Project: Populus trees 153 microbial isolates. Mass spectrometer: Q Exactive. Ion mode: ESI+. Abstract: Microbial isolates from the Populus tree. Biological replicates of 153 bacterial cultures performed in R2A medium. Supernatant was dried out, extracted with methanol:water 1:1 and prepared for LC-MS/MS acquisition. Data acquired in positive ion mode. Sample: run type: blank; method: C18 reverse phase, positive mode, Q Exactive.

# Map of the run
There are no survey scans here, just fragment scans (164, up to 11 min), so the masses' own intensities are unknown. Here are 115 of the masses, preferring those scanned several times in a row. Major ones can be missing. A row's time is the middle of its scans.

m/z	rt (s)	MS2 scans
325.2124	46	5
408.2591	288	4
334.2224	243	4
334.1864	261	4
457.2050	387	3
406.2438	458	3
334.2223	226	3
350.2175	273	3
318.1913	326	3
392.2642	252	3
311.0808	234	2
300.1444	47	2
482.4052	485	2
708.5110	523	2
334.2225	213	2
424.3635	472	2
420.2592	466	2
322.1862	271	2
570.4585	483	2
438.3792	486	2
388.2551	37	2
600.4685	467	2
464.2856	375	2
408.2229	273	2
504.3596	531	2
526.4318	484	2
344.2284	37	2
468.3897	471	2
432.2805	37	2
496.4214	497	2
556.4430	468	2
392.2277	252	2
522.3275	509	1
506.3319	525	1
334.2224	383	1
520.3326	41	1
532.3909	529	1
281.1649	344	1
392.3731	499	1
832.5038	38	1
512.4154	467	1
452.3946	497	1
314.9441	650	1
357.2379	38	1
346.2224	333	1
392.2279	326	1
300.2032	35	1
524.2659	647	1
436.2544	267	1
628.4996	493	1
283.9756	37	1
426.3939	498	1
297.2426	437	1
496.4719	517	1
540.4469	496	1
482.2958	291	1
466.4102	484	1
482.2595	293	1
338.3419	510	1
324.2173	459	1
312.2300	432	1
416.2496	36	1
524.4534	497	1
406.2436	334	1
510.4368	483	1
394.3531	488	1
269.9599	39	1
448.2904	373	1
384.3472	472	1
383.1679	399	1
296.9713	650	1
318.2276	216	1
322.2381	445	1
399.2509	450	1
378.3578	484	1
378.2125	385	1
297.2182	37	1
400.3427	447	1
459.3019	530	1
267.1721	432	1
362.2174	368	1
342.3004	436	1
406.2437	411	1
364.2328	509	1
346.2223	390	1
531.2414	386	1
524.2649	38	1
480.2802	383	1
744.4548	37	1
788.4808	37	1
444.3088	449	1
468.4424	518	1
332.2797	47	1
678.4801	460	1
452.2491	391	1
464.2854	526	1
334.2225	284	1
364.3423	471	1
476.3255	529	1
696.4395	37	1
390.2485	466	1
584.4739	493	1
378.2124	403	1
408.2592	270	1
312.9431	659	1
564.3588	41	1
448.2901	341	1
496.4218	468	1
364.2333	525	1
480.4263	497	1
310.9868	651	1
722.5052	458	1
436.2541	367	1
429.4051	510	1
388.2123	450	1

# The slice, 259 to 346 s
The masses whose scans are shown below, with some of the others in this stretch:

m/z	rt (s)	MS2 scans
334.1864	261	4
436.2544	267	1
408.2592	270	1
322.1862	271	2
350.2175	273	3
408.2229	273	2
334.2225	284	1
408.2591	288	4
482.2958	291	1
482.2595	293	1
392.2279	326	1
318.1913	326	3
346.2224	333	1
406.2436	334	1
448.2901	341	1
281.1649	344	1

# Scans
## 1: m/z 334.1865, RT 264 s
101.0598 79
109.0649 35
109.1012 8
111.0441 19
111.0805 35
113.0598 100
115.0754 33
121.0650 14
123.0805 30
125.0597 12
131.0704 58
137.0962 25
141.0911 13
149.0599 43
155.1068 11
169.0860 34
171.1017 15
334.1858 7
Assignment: Likely formula C15H24O7 ([M+NH4]+, ion C15H28NO7+). (p = 0.87).
Annotated peaks:
- 101.0598: C5H9O2+
- 109.0649: C7H9O+
- 109.1012: C8H13+
- 111.0441: C6H7O2+
- 111.0805: C7H11O+
- 113.0598: C6H9O2+
- 115.0754: C6H11O2+
- 121.0650: C8H9O+
- 125.0597: C7H9O2+
- 137.0962: C9H13O+
- 141.0911: C8H13O2+
- 149.0599: C9H9O2+
- 155.1068: C9H15O2+
- 171.1017: C9H15O3+
- 334.1858: precursor

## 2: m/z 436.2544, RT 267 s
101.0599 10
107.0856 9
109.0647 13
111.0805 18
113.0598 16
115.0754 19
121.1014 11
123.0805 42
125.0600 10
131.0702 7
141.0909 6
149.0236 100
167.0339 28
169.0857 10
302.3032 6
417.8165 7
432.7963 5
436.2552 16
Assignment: Tentative composition C20H38NO9+. (p = 0.51).
Annotated peaks:
- 101.0599: C5H9O2+
- 107.0856: C8H11+
- 109.0647: C7H9O+
- 111.0805: C7H11O+
- 113.0598: C6H9O2+
- 115.0754: C6H11O2+
- 125.0600: C7H9O2+
- 141.0909: C8H13O2+
- 149.0236: C8H5O3+
- 167.0339: C8H7O4+
- 436.2552: precursor

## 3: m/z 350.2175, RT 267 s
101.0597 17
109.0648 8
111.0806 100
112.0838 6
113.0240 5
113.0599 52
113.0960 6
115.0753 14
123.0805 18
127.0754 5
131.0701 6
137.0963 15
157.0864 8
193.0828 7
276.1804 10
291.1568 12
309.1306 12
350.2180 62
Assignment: Tentative composition C16H32NO7+. (p = 0.63).
Annotated peaks:
- 101.0597: C5H9O2+
- 109.0648: C7H9O+
- 111.0806: C7H11O+
- 113.0240: C5H5O3+
- 113.0599: C6H9O2+
- 113.0960: C7H13O+
- 115.0753: C6H11O2+
- 127.0754: C7H11O2+
- 137.0963: C9H13O+
- 157.0864: C8H13O3+
- 276.1804: C13H26NO5+
- 350.2180: precursor

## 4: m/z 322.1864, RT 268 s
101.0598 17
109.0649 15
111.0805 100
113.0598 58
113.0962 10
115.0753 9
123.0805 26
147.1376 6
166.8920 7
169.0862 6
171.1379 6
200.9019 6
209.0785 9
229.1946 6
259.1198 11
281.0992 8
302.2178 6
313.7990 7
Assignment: Likely formula C14H24O7 ([M+NH4]+, ion C14H28NO7+). (p = 0.86).
Annotated peaks:
- 101.0598: C5H9O2+
- 109.0649: C7H9O+
- 111.0805: C7H11O+
- 113.0598: C6H9O2+
- 113.0962: C7H13O+
- 115.0753: C6H11O2+
- 147.1376: C8H19O2+
- 171.1379: C10H19O2+

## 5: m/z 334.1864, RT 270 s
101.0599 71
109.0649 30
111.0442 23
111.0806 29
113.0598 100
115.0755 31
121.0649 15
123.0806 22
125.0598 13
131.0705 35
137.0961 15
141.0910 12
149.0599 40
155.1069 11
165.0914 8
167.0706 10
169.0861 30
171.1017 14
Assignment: Likely formula C15H24O7 ([M+NH4]+, ion C15H28NO7+). (p = 0.87).
Annotated peaks:
- 101.0599: C5H9O2+
- 109.0649: C7H9O+
- 111.0442: C6H7O2+
- 111.0806: C7H11O+
- 113.0598: C6H9O2+
- 115.0755: C6H11O2+
- 121.0649: C8H9O+
- 125.0598: C7H9O2+
- 137.0961: C9H13O+
- 141.0910: C8H13O2+
- 149.0599: C9H9O2+
- 155.1069: C9H15O2+
- 165.0914: C10H13O2+
- 167.0706: C9H11O3+
- 171.1017: C9H15O3+

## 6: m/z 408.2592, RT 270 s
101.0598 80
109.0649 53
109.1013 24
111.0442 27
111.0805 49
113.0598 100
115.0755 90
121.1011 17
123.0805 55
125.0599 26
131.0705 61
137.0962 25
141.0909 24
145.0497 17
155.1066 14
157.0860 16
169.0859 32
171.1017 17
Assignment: Likely formula C19H34O8 ([M+NH4]+, ion C19H38NO8+). (p = 0.76).
Annotated peaks:
- 101.0598: C5H9O2+
- 109.0649: C7H9O+
- 109.1013: C8H13+
- 111.0442: C6H7O2+
- 111.0805: C7H11O+
- 113.0598: C6H9O2+
- 115.0755: C6H11O2+
- 125.0599: C7H9O2+
- 137.0962: C9H13O+
- 141.0909: C8H13O2+
- 145.0497: C6H9O4+
- 155.1066: C9H15O2+
- 157.0860: C8H13O3+
- 171.1017: C9H15O3+

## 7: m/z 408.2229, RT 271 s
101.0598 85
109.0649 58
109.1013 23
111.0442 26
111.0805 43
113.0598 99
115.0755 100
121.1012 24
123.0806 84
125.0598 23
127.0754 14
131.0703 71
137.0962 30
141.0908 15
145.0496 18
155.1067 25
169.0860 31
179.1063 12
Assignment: Likely formula C18H30O9 ([M+NH4]+, ion C18H34NO9+). (p = 0.76).
Annotated peaks:
- 101.0598: C5H9O2+
- 109.0649: C7H9O+
- 109.1013: C8H13+
- 111.0442: C6H7O2+
- 111.0805: C7H11O+
- 113.0598: C6H9O2+
- 115.0755: C6H11O2+
- 125.0598: C7H9O2+
- 127.0754: C7H11O2+
- 137.0962: C9H13O+
- 141.0908: C8H13O2+
- 145.0496: C6H9O4+
- 155.1067: C9H15O2+
- 179.1063: C11H15O2+

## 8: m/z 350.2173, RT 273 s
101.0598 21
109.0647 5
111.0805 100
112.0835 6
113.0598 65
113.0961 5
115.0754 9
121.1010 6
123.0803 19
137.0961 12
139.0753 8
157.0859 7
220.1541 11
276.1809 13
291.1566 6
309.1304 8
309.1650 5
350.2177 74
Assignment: Tentative composition C16H32NO7+. (p = 0.63).
Annotated peaks:
- 101.0598: C5H9O2+
- 109.0647: C7H9O+
- 111.0805: C7H11O+
- 113.0598: C6H9O2+
- 113.0961: C7H13O+
- 115.0754: C6H11O2+
- 137.0961: C9H13O+
- 139.0753: C8H11O2+
- 157.0859: C8H13O3+
- 220.1541: C10H22NO4+
- 276.1809: C13H26NO5+
- 350.2177: precursor

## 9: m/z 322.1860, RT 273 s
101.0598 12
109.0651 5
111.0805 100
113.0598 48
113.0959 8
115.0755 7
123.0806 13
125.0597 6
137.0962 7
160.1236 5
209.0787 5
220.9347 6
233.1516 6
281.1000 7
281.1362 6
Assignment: Likely formula C14H24O7 ([M+NH4]+, ion C14H28NO7+). (p = 0.89).
Annotated peaks:
- 101.0598: C5H9O2+
- 109.0651: C7H9O+
- 111.0805: C7H11O+
- 113.0598: C6H9O2+
- 113.0959: C7H13O+
- 115.0755: C6H11O2+
- 125.0597: C7H9O2+
- 137.0962: C9H13O+

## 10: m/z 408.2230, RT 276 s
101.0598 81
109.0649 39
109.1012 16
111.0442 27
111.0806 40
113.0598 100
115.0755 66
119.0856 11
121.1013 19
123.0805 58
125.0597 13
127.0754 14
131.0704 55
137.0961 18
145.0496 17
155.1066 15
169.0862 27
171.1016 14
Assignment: Likely formula C18H30O9 ([M+NH4]+, ion C18H34NO9+). (p = 0.76).
Annotated peaks:
- 101.0598: C5H9O2+
- 109.0649: C7H9O+
- 109.1012: C8H13+
- 111.0442: C6H7O2+
- 111.0806: C7H11O+
- 113.0598: C6H9O2+
- 115.0755: C6H11O2+
- 119.0856: C9H11+
- 125.0597: C7H9O2+
- 127.0754: C7H11O2+
- 137.0961: C9H13O+
- 145.0496: C6H9O4+
- 155.1066: C9H15O2+
- 171.1016: C9H15O3+

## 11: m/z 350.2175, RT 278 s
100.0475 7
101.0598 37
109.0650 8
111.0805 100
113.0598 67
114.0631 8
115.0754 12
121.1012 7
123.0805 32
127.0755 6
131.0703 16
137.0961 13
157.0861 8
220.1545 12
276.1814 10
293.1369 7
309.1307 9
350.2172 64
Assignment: Tentative composition C16H32NO7+. (p = 0.63).
Annotated peaks:
- 101.0598: C5H9O2+
- 109.0650: C7H9O+
- 111.0805: C7H11O+
- 113.0598: C6H9O2+
- 115.0754: C6H11O2+
- 127.0755: C7H11O2+
- 137.0961: C9H13O+
- 157.0861: C8H13O3+
- 220.1545: C10H22NO4+
- 276.1814: C13H26NO5+
- 350.2172: precursor

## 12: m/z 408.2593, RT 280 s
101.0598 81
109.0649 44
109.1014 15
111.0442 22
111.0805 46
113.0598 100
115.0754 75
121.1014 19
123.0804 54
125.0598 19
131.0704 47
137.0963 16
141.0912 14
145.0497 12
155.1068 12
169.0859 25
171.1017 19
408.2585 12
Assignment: Likely formula C19H34O8 ([M+NH4]+, ion C19H38NO8+). (p = 0.77).
Annotated peaks:
- 101.0598: C5H9O2+
- 109.0649: C7H9O+
- 109.1014: C8H13+
- 111.0442: C6H7O2+
- 111.0805: C7H11O+
- 113.0598: C6H9O2+
- 115.0754: C6H11O2+
- 125.0598: C7H9O2+
- 137.0963: C9H13O+
- 141.0912: C8H13O2+
- 145.0497: C6H9O4+
- 155.1068: C9H15O2+
- 171.1017: C9H15O3+
- 408.2585: precursor

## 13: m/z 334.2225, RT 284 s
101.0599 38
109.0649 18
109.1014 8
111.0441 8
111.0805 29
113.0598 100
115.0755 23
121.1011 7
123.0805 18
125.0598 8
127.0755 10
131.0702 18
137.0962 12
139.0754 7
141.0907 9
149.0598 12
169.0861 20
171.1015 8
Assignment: Likely formula C16H28O6 ([M+NH4]+, ion C16H32NO6+). (p = 0.87).
Annotated peaks:
- 101.0599: C5H9O2+
- 109.0649: C7H9O+
- 109.1014: C8H13+
- 111.0441: C6H7O2+
- 111.0805: C7H11O+
- 113.0598: C6H9O2+
- 115.0755: C6H11O2+
- 125.0598: C7H9O2+
- 127.0755: C7H11O2+
- 137.0962: C9H13O+
- 139.0754: C8H11O2+
- 141.0907: C8H13O2+
- 149.0598: C9H9O2+
- 171.1015: C9H15O3+

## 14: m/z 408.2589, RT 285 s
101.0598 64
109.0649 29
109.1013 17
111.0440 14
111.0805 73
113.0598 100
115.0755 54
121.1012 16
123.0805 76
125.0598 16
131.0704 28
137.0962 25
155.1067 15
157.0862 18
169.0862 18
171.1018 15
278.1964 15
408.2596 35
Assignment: Likely formula C19H34O8 ([M+NH4]+, ion C19H38NO8+). (p = 0.77).
Annotated peaks:
- 101.0598: C5H9O2+
- 109.0649: C7H9O+
- 109.1013: C8H13+
- 111.0440: C6H7O2+
- 111.0805: C7H11O+
- 113.0598: C6H9O2+
- 115.0755: C6H11O2+
- 125.0598: C7H9O2+
- 137.0962: C9H13O+
- 155.1067: C9H15O2+
- 157.0862: C8H13O3+
- 171.1018: C9H15O3+
- 278.1964: C13H28NO5+
- 408.2596: precursor

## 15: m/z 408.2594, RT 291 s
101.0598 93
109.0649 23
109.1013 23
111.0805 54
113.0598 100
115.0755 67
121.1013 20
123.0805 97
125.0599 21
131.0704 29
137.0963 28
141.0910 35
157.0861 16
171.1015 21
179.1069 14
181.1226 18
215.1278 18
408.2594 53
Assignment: Likely formula C19H34O8 ([M+NH4]+, ion C19H38NO8+). (p = 0.76).
Annotated peaks:
- 101.0598: C5H9O2+
- 109.0649: C7H9O+
- 109.1013: C8H13+
- 111.0805: C7H11O+
- 113.0598: C6H9O2+
- 115.0755: C6H11O2+
- 125.0599: C7H9O2+
- 137.0963: C9H13O+
- 141.0910: C8H13O2+
- 157.0861: C8H13O3+
- 171.1015: C9H15O3+
- 179.1069: C11H15O2+
- 181.1226: C11H17O2+
- 215.1278: C11H19O4+
- 408.2594: precursor

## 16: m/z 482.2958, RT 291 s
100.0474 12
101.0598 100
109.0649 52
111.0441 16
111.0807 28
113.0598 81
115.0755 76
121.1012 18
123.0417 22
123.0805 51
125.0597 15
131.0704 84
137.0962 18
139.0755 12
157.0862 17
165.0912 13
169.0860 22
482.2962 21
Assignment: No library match. Ranked ion formulas (unconfirmed): C22H44NO10+, score 0.80. The first would be C22H40O10 as [M+NH4]+. Under C22H44NO10+: assigned product ions: 165.0912 C10H13O2+, 157.0862 C8H13O3+, 139.0755 C8H11O2+, 137.0962 C9H13O+, 125.0597 C7H9O2+, 115.0755 C6H11O2+, 113.0598 C6H9O2+, 111.0807 C7H11O+, 111.0441 C6H7O2+, 109.0649 C7H9O+, 101.0598 C5H9O2+.

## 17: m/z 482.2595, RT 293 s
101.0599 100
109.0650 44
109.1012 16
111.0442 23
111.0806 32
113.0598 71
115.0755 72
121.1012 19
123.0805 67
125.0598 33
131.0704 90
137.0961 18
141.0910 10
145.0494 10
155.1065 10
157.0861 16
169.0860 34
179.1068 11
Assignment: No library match. Ranked ion formulas (unconfirmed): C21H40NO11+, score 0.86. The first would be C21H36O11 as [M+NH4]+. Under C21H40NO11+: fragments: 179.1068 C11H15O2+, 157.0861 C8H13O3+, 155.1065 C9H15O2+, 145.0494 C6H9O4+, 141.0910 C8H13O2+, 137.0961 C9H13O+, 125.0598 C7H9O2+, 115.0755 C6H11O2+, 113.0598 C6H9O2+, 111.0806 C7H11O+, 111.0442 C6H7O2+, 109.1012 C8H13+, 109.0650 C7H9O+, 101.0599 C5H9O2+.

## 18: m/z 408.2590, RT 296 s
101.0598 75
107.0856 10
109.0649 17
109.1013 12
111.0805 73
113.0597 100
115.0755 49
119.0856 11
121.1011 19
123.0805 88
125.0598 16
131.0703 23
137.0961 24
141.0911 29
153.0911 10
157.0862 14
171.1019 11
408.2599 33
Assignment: Likely formula C19H34O8 ([M+NH4]+, ion C19H38NO8+). (p = 0.75).
Annotated peaks:
- 101.0598: C5H9O2+
- 107.0856: C8H11+
- 109.0649: C7H9O+
- 109.1013: C8H13+
- 111.0805: C7H11O+
- 113.0597: C6H9O2+
- 115.0755: C6H11O2+
- 119.0856: C9H11+
- 125.0598: C7H9O2+
- 137.0961: C9H13O+
- 141.0911: C8H13O2+
- 153.0911: C9H13O2+
- 157.0862: C8H13O3+
- 171.1019: C9H15O3+
- 408.2599: precursor

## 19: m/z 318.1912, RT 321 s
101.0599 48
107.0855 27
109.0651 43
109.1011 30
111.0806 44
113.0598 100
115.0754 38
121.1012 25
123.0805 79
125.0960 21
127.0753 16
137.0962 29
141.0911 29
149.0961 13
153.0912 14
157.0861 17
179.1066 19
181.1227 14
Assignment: Likely formula C15H24O6 ([M+NH4]+, ion C15H28NO6+). (p = 0.86).
Annotated peaks:
- 101.0599: C5H9O2+
- 107.0855: C8H11+
- 109.0651: C7H9O+
- 109.1011: C8H13+
- 111.0806: C7H11O+
- 113.0598: C6H9O2+
- 115.0754: C6H11O2+
- 125.0960: C8H13O+
- 127.0753: C7H11O2+
- 137.0962: C9H13O+
- 141.0911: C8H13O2+
- 149.0961: C10H13O+
- 153.0912: C9H13O2+
- 157.0861: C8H13O3+
- 181.1227: C11H17O2+

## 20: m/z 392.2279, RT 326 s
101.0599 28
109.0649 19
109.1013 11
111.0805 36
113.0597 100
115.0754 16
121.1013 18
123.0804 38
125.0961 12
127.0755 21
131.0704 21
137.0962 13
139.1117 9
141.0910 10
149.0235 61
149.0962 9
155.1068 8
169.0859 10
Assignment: Likely formula C18H30O8 ([M+NH4]+, ion C18H34NO8+). A better scan would help confirm this. (p = 0.82).
Annotated peaks:
- 101.0599: C5H9O2+
- 109.0649: C7H9O+
- 109.1013: C8H13+
- 111.0805: C7H11O+
- 113.0597: C6H9O2+
- 115.0754: C6H11O2+
- 125.0961: C8H13O+
- 127.0755: C7H11O2+
- 137.0962: C9H13O+
- 139.1117: C9H15O+
- 141.0910: C8H13O2+
- 149.0235: C8H5O3+
- 149.0962: C10H13O+
- 155.1068: C9H15O2+

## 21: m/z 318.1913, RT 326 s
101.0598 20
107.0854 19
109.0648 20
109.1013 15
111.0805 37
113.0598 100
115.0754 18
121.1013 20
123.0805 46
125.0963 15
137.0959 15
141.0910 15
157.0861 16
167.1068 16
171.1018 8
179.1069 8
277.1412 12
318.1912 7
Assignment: Tentative composition C15H28NO6+. (p = 0.81).
Annotated peaks:
- 101.0598: C5H9O2+
- 107.0854: C8H11+
- 109.0648: C7H9O+
- 109.1013: C8H13+
- 111.0805: C7H11O+
- 113.0598: C6H9O2+
- 115.0754: C6H11O2+
- 125.0963: C8H13O+
- 137.0959: C9H13O+
- 141.0910: C8H13O2+
- 157.0861: C8H13O3+
- 167.1068: C10H15O2+
- 171.1018: C9H15O3+
- 318.1912: precursor

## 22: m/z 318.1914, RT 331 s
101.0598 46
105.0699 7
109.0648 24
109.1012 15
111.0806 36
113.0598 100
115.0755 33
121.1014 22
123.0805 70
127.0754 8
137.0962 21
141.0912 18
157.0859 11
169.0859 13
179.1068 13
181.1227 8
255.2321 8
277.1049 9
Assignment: Likely formula C15H24O6 ([M+NH4]+, ion C15H28NO6+). (p = 0.85).
Annotated peaks:
- 101.0598: C5H9O2+
- 105.0699: C8H9+
- 109.0648: C7H9O+
- 109.1012: C8H13+
- 111.0806: C7H11O+
- 113.0598: C6H9O2+
- 115.0755: C6H11O2+
- 127.0754: C7H11O2+
- 137.0962: C9H13O+
- 141.0912: C8H13O2+
- 157.0859: C8H13O3+
- 181.1227: C11H17O2+

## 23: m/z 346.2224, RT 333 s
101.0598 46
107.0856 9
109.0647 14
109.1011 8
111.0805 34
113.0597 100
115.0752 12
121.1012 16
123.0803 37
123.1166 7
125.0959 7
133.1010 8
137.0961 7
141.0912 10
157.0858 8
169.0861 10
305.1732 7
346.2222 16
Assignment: Tentative composition C17H32NO6+. The call may need more than this one scan. (p = 0.71).
Annotated peaks:
- 101.0598: C5H9O2+
- 107.0856: C8H11+
- 109.0647: C7H9O+
- 109.1011: C8H13+
- 111.0805: C7H11O+
- 113.0597: C6H9O2+
- 115.0752: C6H11O2+
- 123.1166: C9H15+
- 125.0959: C8H13O+
- 137.0961: C9H13O+
- 141.0912: C8H13O2+
- 157.0858: C8H13O3+
- 346.2222: precursor

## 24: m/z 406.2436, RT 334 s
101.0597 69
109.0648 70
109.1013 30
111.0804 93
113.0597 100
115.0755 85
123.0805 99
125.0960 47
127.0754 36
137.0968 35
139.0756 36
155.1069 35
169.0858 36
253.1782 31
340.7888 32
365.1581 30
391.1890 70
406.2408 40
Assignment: Likely formula C19H32O8 ([M+NH4]+, ion C19H36NO8+). (p = 0.84).
Annotated peaks:
- 101.0597: C5H9O2+
- 109.0648: C7H9O+
- 109.1013: C8H13+
- 111.0804: C7H11O+
- 113.0597: C6H9O2+
- 115.0755: C6H11O2+
- 125.0960: C8H13O+
- 127.0754: C7H11O2+
- 137.0968: C9H13O+
- 139.0756: C8H11O2+
- 155.1069: C9H15O2+
- 406.2408: precursor

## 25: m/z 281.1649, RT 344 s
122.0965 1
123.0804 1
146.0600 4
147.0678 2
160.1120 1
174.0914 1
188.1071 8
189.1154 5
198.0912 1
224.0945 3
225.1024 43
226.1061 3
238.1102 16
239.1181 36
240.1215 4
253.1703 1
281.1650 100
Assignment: Tentative composition C18H21N2O+. (p = 0.73).
Annotated peaks:
- 146.0600: C9H8NO+
- 188.1071: C12H14NO+
- 189.1154: C12H15NO+•
- 225.1024: C14H13N2O+
- 238.1102: C15H14N2O+•
- 239.1181: C15H15N2O+
- 281.1650: precursor

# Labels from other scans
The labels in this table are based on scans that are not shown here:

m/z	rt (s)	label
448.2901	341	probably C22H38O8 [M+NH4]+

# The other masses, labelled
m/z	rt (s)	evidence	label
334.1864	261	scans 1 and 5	probably C15H24O7 [M+NH4]+
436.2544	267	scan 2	tentatively C20H38NO9+
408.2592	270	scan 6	probably C19H34O8 [M+NH4]+
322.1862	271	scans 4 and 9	probably C14H24O7 [M+NH4]+
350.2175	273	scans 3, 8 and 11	tentatively C16H32NO7+
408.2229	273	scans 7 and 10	probably C18H30O9 [M+NH4]+
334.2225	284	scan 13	probably C16H28O6 [M+NH4]+
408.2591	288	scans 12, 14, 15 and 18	probably C19H34O8 [M+NH4]+
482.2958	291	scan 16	unlabelled
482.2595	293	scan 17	unlabelled
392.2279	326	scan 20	probably C18H30O8 [M+NH4]+
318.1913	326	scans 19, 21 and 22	probably C15H24O6 [M+NH4]+
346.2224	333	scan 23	tentatively C17H32NO6+
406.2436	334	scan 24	probably C19H32O8 [M+NH4]+
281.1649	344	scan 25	tentatively C18H21N2O+